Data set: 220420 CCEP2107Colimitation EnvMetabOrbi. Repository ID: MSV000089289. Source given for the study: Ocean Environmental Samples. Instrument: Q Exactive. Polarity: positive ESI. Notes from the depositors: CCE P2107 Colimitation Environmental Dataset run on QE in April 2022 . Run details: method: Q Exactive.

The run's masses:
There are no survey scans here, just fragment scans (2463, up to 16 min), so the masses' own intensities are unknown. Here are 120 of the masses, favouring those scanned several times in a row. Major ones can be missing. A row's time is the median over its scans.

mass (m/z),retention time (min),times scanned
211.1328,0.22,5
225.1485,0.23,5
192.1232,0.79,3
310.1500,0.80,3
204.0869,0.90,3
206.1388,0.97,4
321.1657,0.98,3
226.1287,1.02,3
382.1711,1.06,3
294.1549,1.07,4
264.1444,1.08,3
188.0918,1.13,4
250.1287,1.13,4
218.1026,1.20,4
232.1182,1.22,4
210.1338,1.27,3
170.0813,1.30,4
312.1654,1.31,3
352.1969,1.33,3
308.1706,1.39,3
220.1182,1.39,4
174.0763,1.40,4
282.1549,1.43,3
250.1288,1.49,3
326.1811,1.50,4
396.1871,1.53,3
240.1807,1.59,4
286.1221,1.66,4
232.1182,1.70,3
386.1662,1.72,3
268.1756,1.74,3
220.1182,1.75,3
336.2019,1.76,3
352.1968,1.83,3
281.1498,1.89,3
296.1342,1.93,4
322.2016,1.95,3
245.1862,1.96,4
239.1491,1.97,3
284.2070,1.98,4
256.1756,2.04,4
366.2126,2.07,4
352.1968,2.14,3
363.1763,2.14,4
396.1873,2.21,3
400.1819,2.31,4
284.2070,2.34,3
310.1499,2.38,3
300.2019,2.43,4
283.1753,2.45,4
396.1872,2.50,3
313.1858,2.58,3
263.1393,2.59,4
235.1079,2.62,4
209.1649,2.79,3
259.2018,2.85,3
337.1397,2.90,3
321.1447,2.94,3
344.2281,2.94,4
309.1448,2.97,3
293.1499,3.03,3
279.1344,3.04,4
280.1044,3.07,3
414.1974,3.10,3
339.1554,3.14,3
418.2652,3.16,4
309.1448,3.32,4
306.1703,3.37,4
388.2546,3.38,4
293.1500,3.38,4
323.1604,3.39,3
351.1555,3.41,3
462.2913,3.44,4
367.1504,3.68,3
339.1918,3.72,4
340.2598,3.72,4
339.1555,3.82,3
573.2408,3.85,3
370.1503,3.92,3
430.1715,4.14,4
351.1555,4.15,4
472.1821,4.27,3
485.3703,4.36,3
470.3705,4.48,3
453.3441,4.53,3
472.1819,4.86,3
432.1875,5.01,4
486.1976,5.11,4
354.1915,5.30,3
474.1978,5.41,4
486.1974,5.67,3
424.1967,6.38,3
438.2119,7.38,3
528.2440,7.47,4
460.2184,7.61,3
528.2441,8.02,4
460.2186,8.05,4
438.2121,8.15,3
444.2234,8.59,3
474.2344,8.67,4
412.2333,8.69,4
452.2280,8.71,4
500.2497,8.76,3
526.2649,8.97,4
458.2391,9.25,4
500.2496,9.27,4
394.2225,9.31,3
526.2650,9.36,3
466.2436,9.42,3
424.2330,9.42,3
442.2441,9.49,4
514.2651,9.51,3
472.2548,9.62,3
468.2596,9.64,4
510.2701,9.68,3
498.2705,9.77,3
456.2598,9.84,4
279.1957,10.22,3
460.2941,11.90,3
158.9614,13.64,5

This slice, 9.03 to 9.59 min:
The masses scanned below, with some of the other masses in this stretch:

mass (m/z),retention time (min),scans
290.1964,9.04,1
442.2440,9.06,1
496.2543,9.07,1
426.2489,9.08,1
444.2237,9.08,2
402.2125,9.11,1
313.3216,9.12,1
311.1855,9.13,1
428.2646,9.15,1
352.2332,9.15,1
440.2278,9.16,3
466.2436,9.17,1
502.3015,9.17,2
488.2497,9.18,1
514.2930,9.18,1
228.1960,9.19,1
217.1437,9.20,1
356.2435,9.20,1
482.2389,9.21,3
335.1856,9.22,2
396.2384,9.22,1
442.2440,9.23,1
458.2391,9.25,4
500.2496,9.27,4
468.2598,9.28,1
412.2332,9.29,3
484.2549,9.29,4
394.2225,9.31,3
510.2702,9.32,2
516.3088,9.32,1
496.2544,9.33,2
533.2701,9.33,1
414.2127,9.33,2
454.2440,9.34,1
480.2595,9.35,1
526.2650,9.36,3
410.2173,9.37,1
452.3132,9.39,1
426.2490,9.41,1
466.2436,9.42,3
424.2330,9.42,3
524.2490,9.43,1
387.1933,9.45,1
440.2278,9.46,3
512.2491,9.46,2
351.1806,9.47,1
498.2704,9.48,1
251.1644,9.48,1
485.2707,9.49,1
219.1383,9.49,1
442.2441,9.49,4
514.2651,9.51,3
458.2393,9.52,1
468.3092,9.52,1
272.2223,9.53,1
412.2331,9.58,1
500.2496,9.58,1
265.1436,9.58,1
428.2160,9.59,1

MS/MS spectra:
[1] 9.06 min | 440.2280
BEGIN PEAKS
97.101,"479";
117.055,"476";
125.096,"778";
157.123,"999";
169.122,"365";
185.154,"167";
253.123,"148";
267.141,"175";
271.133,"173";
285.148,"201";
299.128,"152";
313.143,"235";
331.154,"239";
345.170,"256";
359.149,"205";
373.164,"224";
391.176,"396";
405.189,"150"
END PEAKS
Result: Ion C22H34NO8+, likely [M+NH4]+ of C22H30O8; structure open. Estimated probability 0.99.
Peaks: 391.176 C21H27O7+; 373.164 C21H25O6+; 359.149 C20H23O6+; 345.170 C20H25O5+; 331.154 C19H23O5+; 313.143 C19H21O4+; 185.154 C11H21O2+; 169.122 C10H17O2+; 157.123 C9H17O2+; 125.096 C8H13O+; 117.055 C5H9O3+; 97.101 C7H13+

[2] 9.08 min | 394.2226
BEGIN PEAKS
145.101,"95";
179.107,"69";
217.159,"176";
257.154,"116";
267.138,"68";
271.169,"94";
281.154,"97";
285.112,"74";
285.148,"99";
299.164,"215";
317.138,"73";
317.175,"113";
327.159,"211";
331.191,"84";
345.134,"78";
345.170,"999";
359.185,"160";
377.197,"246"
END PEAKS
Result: Ion C21H32NO6+, likely [M+NH4]+ of C21H28O6; structure open. Estimated probability 0.97.
Peaks: 377.197 C21H29O6+ (loss of NH3); 359.185 C21H27O5+ (loss of H2O + NH3); 345.170 C20H25O5+; 331.191 C20H27O4+ (loss of CH5NO2); 327.159 C20H23O4+; 317.175 C19H25O4+ (loss of C2H7NO2); 317.138 C18H21O5+; 299.164 C19H23O3+; 285.148 C18H21O3+; 281.154 C19H21O2+; 271.169 C18H23O2+; 267.138 C18H19O2+; 257.154 C17H21O2+; 217.159 C15H21O+; 179.107 C11H15O2+; 145.101 C11H13+

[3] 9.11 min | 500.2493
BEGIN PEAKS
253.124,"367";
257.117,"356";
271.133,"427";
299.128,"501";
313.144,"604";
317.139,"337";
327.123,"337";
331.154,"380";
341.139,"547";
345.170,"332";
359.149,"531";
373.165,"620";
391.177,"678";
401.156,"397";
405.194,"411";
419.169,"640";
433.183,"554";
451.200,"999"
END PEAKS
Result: Ion C24H38NO10+, likely [M+NH4]+ of C24H34O10; structure open.

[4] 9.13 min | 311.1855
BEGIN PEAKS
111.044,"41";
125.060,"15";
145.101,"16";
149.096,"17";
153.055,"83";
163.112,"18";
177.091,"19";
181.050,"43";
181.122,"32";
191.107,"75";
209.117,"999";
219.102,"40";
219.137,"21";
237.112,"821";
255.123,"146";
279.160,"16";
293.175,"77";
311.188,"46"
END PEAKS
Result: Ion C17H27O5+, likely [M+H]+ of C17H26O5; structure open. Estimated probability 0.83.
Peaks: 311.188 C17H27O5+ precursor; 293.175 C17H25O4+ (loss of H2O); 255.123 C13H19O5+ (loss of C4H8); 237.112 C13H17O4+ (loss of C4H10O); 209.117 C12H17O3+; 191.107 C12H15O2+; 181.050 C9H9O4+; 153.055 C8H9O3+; 111.044 C6H7O2+

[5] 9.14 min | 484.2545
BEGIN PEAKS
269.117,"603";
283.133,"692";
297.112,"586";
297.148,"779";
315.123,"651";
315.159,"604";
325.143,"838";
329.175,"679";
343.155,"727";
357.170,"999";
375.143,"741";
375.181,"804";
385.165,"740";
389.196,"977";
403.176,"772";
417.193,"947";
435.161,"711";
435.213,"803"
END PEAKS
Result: Composition C24H38NO9+; not identified further. Another ion of the same compound would help confirm this. Some main peaks are unassigned, so the spectrum may be mixed.

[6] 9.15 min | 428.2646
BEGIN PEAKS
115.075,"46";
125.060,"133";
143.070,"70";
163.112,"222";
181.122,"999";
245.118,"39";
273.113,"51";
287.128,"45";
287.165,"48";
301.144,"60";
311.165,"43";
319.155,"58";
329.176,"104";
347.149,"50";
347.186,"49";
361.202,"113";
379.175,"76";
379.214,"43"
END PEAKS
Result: Ion C22H38NO7+, likely [M+NH4]+ of C22H34O7; structure open. Estimated probability 0.85.
Peaks: 361.202 C21H29O5+; 347.186 C20H27O5+; 329.176 C20H25O4+; 311.165 C20H23O3+; 181.122 C11H17O2+; 163.112 C11H15O+; 143.070 C7H11O3+; 125.060 C7H9O2+; 115.075 C6H11O2+

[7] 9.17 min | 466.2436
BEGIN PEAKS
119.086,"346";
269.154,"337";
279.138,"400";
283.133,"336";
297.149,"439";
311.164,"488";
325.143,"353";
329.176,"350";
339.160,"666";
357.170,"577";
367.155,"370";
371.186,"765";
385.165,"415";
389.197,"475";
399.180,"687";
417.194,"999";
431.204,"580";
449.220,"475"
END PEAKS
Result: Composition C24H36NO8+; not identified further. Estimated probability 1.00.
Peaks: 399.180 C23H27O6+; 389.197 C22H29O6+ (loss of C2H7NO2); 385.165 C22H25O6+; 371.186 C22H27O5+; 367.155 C22H23O5+; 357.170 C21H25O5+; 339.160 C21H23O4+; 329.176 C20H25O4+; 269.154 C18H21O2+; 119.086 C9H11+

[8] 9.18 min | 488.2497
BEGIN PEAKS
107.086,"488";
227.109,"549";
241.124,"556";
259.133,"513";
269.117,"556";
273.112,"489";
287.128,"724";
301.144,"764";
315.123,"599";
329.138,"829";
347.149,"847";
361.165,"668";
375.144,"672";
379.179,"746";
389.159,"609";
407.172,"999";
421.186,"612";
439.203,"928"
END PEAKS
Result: Ion formula probably C23H38NO10+. Another ion of the same compound would help confirm this.

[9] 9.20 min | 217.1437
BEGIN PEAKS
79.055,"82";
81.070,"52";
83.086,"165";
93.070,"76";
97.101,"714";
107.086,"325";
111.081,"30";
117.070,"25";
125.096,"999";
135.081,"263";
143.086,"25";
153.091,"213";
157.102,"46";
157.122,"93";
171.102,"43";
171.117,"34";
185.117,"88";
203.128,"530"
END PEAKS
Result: Likely Dimethyl azelate, COC(=O)CCCCCCCC(=O)OC (C11H20O4, [M+H]+). Estimated probability 0.71. Class: Fatty Acyls.
Peaks: 203.128 C10H19O4+ (loss of CH2); 185.117 C10H17O3+ (loss of CH4O); 171.102 C9H15O3+ (loss of C2H6O); 157.122 C9H17O2+ from *CCCCCCCC(=O)OC; 153.091 C9H13O2+; 135.081 C9H11O+; 125.096 C8H13O+ (loss of C3H8O3); 107.086 C8H11+; 97.101 C7H13+; 93.070 C7H9+; 83.086 C6H11+; 81.070 C6H9+; 79.055 C6H7+
Candidates for C11H20O4 [M+H]+, with the chance of each: Dimethyl azelate, COC(=O)CCCCCCCC(=O)OC 71%; 10-Methoxy-10-oxodecanoic acid, COC(=O)CCCCCCCCC(=O)O 4%; not listed 25%

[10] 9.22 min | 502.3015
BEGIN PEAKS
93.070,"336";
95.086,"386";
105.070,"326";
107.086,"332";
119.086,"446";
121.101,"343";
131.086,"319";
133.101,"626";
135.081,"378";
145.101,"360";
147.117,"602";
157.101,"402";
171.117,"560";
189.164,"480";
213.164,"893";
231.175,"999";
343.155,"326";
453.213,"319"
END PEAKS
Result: Ion C25H44NO9+, likely [M+NH4]+ of C25H40O9; structure open. Estimated probability 0.92.
Peaks: 231.175 C16H23O+; 213.164 C16H21+; 189.164 C14H21+; 171.117 C13H15+; 157.101 C12H13+; 147.117 C11H15+; 145.101 C11H13+; 135.081 C9H11O+; 133.101 C10H13+; 131.086 C10H11+; 121.101 C9H13+; 119.086 C9H11+; 107.086 C8H11+; 105.070 C8H9+; 95.086 C7H11+; 93.070 C7H9+

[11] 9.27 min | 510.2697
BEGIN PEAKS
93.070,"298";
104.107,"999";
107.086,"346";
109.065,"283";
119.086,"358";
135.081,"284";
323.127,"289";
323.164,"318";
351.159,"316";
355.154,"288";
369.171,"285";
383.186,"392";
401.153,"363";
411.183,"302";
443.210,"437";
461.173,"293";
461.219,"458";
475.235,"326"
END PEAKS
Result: Composition C26H40NO9+; not identified further. Estimated probability 1.00.
Peaks: 475.235 C26H35O8+ (loss of H2O + NH3); 461.219 C25H33O8+; 383.186 C23H27O5+; 135.081 C9H11O+; 119.086 C9H11+; 109.065 C7H9O+; 107.086 C8H11+; 93.070 C7H9+

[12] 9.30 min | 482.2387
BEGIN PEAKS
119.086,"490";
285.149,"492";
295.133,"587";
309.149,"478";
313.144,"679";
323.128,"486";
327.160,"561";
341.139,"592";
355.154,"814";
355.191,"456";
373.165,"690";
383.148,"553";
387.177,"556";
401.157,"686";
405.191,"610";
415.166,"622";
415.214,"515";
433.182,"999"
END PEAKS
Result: Ion C24H36NO9+, likely [M+NH4]+ of C24H32O9; structure open. Estimated probability 0.97.
Peaks: 405.191 C22H29O7+ (loss of C2H7NO2); 373.165 C21H25O6+; 355.191 C22H27O4+; 355.154 C21H23O5+; 285.149 C18H21O3+; 119.086 C9H11+

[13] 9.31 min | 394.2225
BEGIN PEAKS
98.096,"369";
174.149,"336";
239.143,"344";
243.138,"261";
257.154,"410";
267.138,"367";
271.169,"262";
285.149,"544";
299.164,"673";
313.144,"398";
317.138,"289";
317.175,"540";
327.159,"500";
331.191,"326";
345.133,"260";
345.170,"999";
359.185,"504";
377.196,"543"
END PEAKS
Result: Composition C21H32NO6+; not identified further. Estimated probability 1.00.
Peaks: 377.196 C21H29O6+ (loss of NH3); 359.185 C21H27O5+ (loss of H2O + NH3); 345.170 C20H25O5+; 331.191 C20H27O4+ (loss of CH5NO2); 327.159 C20H23O4+; 317.175 C19H25O4+ (loss of C2H7NO2); 317.138 C18H21O5+; 313.144 C19H21O4+; 299.164 C19H23O3+; 285.149 C18H21O3+; 271.169 C18H23O2+; 267.138 C18H19O2+; 257.154 C17H21O2+; 243.138 C16H19O2+; 174.149 C9H20NO2+

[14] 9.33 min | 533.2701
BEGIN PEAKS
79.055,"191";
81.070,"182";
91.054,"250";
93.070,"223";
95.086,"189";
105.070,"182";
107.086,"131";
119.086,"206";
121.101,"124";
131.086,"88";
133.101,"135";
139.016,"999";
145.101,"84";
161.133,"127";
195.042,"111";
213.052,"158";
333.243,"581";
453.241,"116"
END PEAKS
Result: By mass alone: 161.133 C12H17+, 145.101 C11H13+, 133.101 C10H13+, 131.086 C10H11+, 121.101 C9H13+, 119.086 C9H11+, 107.086 C8H11+, 105.070 C8H9+, 95.086 C7H11+, 93.070 C7H9+, 91.054 C7H7+, 81.070 C6H9+, 79.055 C6H7+. Ranked ion formulas (unconfirmed): C26H46O7PS+ 0.10. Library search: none.

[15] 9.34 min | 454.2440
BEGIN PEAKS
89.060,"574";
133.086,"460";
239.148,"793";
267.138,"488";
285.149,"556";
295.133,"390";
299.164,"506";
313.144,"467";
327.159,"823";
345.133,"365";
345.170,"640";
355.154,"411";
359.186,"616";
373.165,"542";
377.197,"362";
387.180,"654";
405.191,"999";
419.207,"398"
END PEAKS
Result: Composition C23H36NO8+; not identified further. Estimated probability 1.00.
Peaks: 419.207 C23H31O7+ (loss of H2O + NH3); 405.191 C22H29O7+; 387.180 C22H27O6+; 377.197 C21H29O6+ (loss of C2H7NO2); 373.165 C21H25O6+; 359.186 C21H27O5+; 355.154 C21H23O5+; 345.170 C20H25O5+; 327.159 C20H23O4+; 133.086 C6H13O3+; 89.060 C4H9O2+

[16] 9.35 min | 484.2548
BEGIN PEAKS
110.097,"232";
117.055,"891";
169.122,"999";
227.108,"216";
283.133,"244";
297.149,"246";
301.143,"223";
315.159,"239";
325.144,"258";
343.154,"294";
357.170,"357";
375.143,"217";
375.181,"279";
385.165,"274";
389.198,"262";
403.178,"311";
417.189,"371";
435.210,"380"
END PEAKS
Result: Composition C24H38NO9+; not identified further. Estimated probability 0.99.
Peaks: 385.165 C22H25O6+; 375.181 C21H27O6+; 357.170 C21H25O5+; 169.122 C10H17O2+; 117.055 C5H9O3+

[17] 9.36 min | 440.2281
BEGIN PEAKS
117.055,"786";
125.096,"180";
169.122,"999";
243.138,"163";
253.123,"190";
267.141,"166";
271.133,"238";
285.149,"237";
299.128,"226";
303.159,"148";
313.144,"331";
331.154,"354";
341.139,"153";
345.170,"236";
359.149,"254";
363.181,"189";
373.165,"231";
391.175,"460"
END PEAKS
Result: Ion C22H34NO8+, likely [M+NH4]+ of C22H30O8; structure open. Estimated probability 0.97.
Peaks: 391.175 C21H27O7+; 373.165 C21H25O6+; 363.181 C20H27O6+ (loss of C2H7NO2); 359.149 C20H23O6+; 345.170 C20H25O5+; 341.139 C20H21O5+; 331.154 C19H23O5+; 313.144 C19H21O4+; 303.159 C18H23O4+; 243.138 C16H19O2+; 169.122 C10H17O2+; 125.096 C8H13O+; 117.055 C5H9O3+

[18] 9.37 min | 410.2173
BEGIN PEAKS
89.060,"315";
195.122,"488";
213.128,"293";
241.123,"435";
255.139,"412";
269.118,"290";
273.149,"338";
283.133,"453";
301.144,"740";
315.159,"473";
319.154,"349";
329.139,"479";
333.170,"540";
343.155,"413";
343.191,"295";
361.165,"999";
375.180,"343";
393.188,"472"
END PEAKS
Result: Ion C21H32NO7+, likely [M+NH4]+ of C21H28O7; structure open. Estimated probability 0.96.
Peaks: 375.180 C21H27O6+ (loss of H2O + NH3); 361.165 C20H25O6+; 343.155 C20H23O5+; 333.170 C19H25O5+ (loss of C2H7NO2); 329.139 C19H21O5+; 319.154 C18H23O5+ (loss of C3H9NO2); 315.159 C19H23O4+; 301.144 C18H21O4+; 283.133 C18H19O3+; 273.149 C17H21O3+; 213.128 C15H17O+; 195.122 C8H19O5+; 89.060 C4H9O2+

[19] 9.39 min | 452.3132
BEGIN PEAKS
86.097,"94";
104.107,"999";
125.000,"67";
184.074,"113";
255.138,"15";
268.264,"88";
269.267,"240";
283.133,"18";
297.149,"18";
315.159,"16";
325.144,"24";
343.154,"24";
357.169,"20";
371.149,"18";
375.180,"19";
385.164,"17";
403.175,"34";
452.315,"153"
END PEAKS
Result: By mass alone: 104.107 C5H14NO+, 86.097 C5H12N+. Ranked ion formulas (unconfirmed): C22H47NO6P+ 0.28. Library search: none.

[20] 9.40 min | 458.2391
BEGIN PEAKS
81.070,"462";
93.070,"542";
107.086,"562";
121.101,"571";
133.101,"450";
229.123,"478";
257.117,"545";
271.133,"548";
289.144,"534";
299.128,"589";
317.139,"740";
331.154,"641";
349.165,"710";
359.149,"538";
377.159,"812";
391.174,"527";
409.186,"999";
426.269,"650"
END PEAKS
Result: Ion C22H36NO9+, likely [M+NH4]+ of C22H32O9; structure open. Estimated probability 0.94.
Peaks: 409.186 C21H29O8+; 391.174 C21H27O7+; 377.159 C20H25O7+; 359.149 C20H23O6+; 349.165 C19H25O6+; 331.154 C19H23O5+; 229.123 C15H17O2+; 133.101 C10H13+; 121.101 C9H13+; 107.086 C8H11+; 93.070 C7H9+; 81.070 C6H9+

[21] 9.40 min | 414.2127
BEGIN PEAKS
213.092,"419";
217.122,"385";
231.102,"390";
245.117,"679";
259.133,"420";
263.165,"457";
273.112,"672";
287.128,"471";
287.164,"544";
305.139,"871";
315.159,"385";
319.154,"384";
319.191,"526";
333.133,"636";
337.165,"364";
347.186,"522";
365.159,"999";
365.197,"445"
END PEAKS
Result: Ion C20H32NO8+, likely [M+NH4]+ of C20H28O8; structure open. Estimated probability 0.96.
Peaks: 365.159 C19H25O7+; 337.165 C18H25O6+ (loss of C2H7NO2); 333.133 C18H21O6+; 319.191 C19H27O4+ (loss of CH5NO4); 319.154 C18H23O5+; 315.159 C19H23O4+; 305.139 C17H21O5+; 287.164 C18H23O3+; 287.128 C17H19O4+; 263.165 C16H23O3+; 217.122 C14H17O2+; 213.092 C14H13O2+

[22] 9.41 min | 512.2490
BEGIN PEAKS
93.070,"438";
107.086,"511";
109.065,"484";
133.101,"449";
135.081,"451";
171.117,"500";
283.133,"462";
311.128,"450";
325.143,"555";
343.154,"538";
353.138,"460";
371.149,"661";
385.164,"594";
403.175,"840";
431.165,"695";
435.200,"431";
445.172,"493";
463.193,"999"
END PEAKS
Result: Composition C25H38NO10+; not identified further. Estimated probability 0.97.
Peaks: 403.175 C22H27O7+; 171.117 C13H15+; 135.081 C9H11O+; 133.101 C10H13+; 109.065 C7H9O+; 107.086 C8H11+; 93.070 C7H9+

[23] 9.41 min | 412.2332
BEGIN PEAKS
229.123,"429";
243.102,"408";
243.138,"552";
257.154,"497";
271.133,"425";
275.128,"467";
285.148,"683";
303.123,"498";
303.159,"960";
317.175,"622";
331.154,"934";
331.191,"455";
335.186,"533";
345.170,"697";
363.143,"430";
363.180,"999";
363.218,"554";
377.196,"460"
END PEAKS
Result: Ion C21H34NO7+, likely [M+NH4]+ of C21H30O7; structure open. Estimated probability 0.96.
Peaks: 377.196 C21H29O6+ (loss of H2O + NH3); 363.180 C20H27O6+; 345.170 C20H25O5+; 335.186 C19H27O5+ (loss of C2H7NO2); 331.191 C20H27O4+; 331.154 C19H23O5+; 317.175 C19H25O4+; 303.159 C18H23O4+; 285.148 C18H21O3+

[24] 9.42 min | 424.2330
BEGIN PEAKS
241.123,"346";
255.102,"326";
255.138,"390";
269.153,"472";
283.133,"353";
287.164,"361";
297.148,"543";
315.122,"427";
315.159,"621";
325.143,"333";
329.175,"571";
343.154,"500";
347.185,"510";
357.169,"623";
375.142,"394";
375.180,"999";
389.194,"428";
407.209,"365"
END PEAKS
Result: Ion C22H34NO7+, likely [M+NH4]+ of C22H30O7; structure open. Estimated probability 0.97.
Peaks: 375.180 C21H27O6+; 357.169 C21H25O5+; 347.185 C20H27O5+ (loss of C2H7NO2); 343.154 C20H23O5+; 329.175 C20H25O4+; 325.143 C20H21O4+; 315.159 C19H23O4+; 297.148 C19H21O3+; 287.164 C18H23O3+

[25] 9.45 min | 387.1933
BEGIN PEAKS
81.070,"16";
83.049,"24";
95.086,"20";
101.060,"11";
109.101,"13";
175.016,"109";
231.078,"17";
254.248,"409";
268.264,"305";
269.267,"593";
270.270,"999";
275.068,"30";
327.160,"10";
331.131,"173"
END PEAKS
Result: Ion formula probably C21H27N2O5+. This scan alone may not settle the call. Some main peaks are unassigned, so the spectrum may be mixed.

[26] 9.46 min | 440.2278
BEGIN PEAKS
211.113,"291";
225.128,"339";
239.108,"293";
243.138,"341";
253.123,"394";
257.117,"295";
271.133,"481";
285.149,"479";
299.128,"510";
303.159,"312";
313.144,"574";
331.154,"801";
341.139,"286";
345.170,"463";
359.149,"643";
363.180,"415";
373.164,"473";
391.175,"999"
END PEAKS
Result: Ion C22H34NO8+, likely [M+NH4]+ of C22H30O8; structure open. Estimated probability 0.99.
Peaks: 391.175 C21H27O7+; 373.164 C21H25O6+; 363.180 C20H27O6+ (loss of C2H7NO2); 359.149 C20H23O6+; 345.170 C20H25O5+; 341.139 C20H21O5+; 331.154 C19H23O5+; 313.144 C19H21O4+; 303.159 C18H23O4+; 243.138 C16H19O2+; 239.108 C16H15O2+; 225.128 C16H17O+; 211.113 C15H15O+

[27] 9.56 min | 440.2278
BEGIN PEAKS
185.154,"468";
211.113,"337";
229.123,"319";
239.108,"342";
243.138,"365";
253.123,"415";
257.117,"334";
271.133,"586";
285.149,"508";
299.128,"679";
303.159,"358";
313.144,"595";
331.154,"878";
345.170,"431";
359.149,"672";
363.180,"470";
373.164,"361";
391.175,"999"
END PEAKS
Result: Ion C22H34NO8+, likely [M+NH4]+ of C22H30O8; structure open. Estimated probability 0.96.
Peaks: 391.175 C21H27O7+; 373.164 C21H25O6+; 363.180 C20H27O6+ (loss of C2H7NO2); 359.149 C20H23O6+; 345.170 C20H25O5+; 331.154 C19H23O5+; 313.144 C19H21O4+; 303.159 C18H23O4+; 243.138 C16H19O2+; 239.108 C16H15O2+; 229.123 C15H17O2+; 211.113 C15H15O+; 185.154 C11H21O2+

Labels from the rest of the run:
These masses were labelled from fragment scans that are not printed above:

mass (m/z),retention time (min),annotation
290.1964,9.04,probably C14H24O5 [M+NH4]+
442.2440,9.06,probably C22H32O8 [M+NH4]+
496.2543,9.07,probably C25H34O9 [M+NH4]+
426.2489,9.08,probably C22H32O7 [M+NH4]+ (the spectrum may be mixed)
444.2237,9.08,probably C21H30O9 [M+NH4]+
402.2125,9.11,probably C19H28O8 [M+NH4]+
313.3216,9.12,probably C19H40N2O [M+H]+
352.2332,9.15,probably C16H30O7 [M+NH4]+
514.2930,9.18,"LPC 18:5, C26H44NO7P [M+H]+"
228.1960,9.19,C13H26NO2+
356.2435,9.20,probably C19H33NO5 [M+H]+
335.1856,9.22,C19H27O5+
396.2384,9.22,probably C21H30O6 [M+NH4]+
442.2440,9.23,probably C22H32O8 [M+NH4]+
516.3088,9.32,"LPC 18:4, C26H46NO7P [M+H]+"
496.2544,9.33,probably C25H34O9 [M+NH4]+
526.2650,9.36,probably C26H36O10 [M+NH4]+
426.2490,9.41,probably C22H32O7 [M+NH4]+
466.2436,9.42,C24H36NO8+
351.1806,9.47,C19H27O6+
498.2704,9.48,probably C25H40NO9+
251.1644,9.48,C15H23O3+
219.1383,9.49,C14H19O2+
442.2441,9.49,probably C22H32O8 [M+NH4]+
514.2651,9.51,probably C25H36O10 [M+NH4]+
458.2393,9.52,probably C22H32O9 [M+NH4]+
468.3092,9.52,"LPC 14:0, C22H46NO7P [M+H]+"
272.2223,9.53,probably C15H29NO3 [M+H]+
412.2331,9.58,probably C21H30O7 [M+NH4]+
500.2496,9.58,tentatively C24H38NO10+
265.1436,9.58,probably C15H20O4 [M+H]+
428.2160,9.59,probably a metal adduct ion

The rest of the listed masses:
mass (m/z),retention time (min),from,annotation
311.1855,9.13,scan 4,probably C17H26O5 [M+H]+
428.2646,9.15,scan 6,probably C22H34O7 [M+NH4]+
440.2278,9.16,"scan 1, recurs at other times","probably C22H30O8 [M+NH4]+ (perhaps background, or a peak's tail)"
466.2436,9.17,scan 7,C24H36NO8+
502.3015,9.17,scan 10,probably C25H40O9 [M+NH4]+
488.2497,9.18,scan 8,tentatively C23H38NO10+
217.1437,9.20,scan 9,"likely Dimethyl azelate, C11H20O4 [M+H]+"
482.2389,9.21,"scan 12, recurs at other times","probably C24H32O9 [M+NH4]+ (perhaps background, or a peak's tail)"
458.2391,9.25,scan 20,probably C22H32O9 [M+NH4]+
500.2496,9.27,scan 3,probably C24H34O10 [M+NH4]+
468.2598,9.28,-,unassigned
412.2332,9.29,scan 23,probably C21H30O7 [M+NH4]+
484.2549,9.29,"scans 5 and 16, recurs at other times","probably C24H38NO9+ (the spectrum may be mixed) (perhaps background, or a peak's tail)"
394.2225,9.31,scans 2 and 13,probably C21H28O6 [M+NH4]+
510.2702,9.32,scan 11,C26H40NO9+
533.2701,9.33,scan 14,unassigned
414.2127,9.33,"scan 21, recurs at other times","probably C20H28O8 [M+NH4]+ (perhaps background, or a peak's tail)"
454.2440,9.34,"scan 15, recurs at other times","C23H36NO8+ (perhaps background, or a peak's tail)"
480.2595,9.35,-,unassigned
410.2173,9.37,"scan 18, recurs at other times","probably C21H28O7 [M+NH4]+ (perhaps background, or a peak's tail)"
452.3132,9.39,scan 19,unassigned
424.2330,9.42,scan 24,probably C22H30O7 [M+NH4]+
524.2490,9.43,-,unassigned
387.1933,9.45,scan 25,tentatively C21H27N2O5+ (the spectrum may be mixed)
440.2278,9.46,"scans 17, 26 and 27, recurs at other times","probably C22H30O8 [M+NH4]+ (perhaps background, or a peak's tail)"
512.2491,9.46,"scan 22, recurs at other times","C25H38NO10+ (perhaps background, or a peak's tail)"
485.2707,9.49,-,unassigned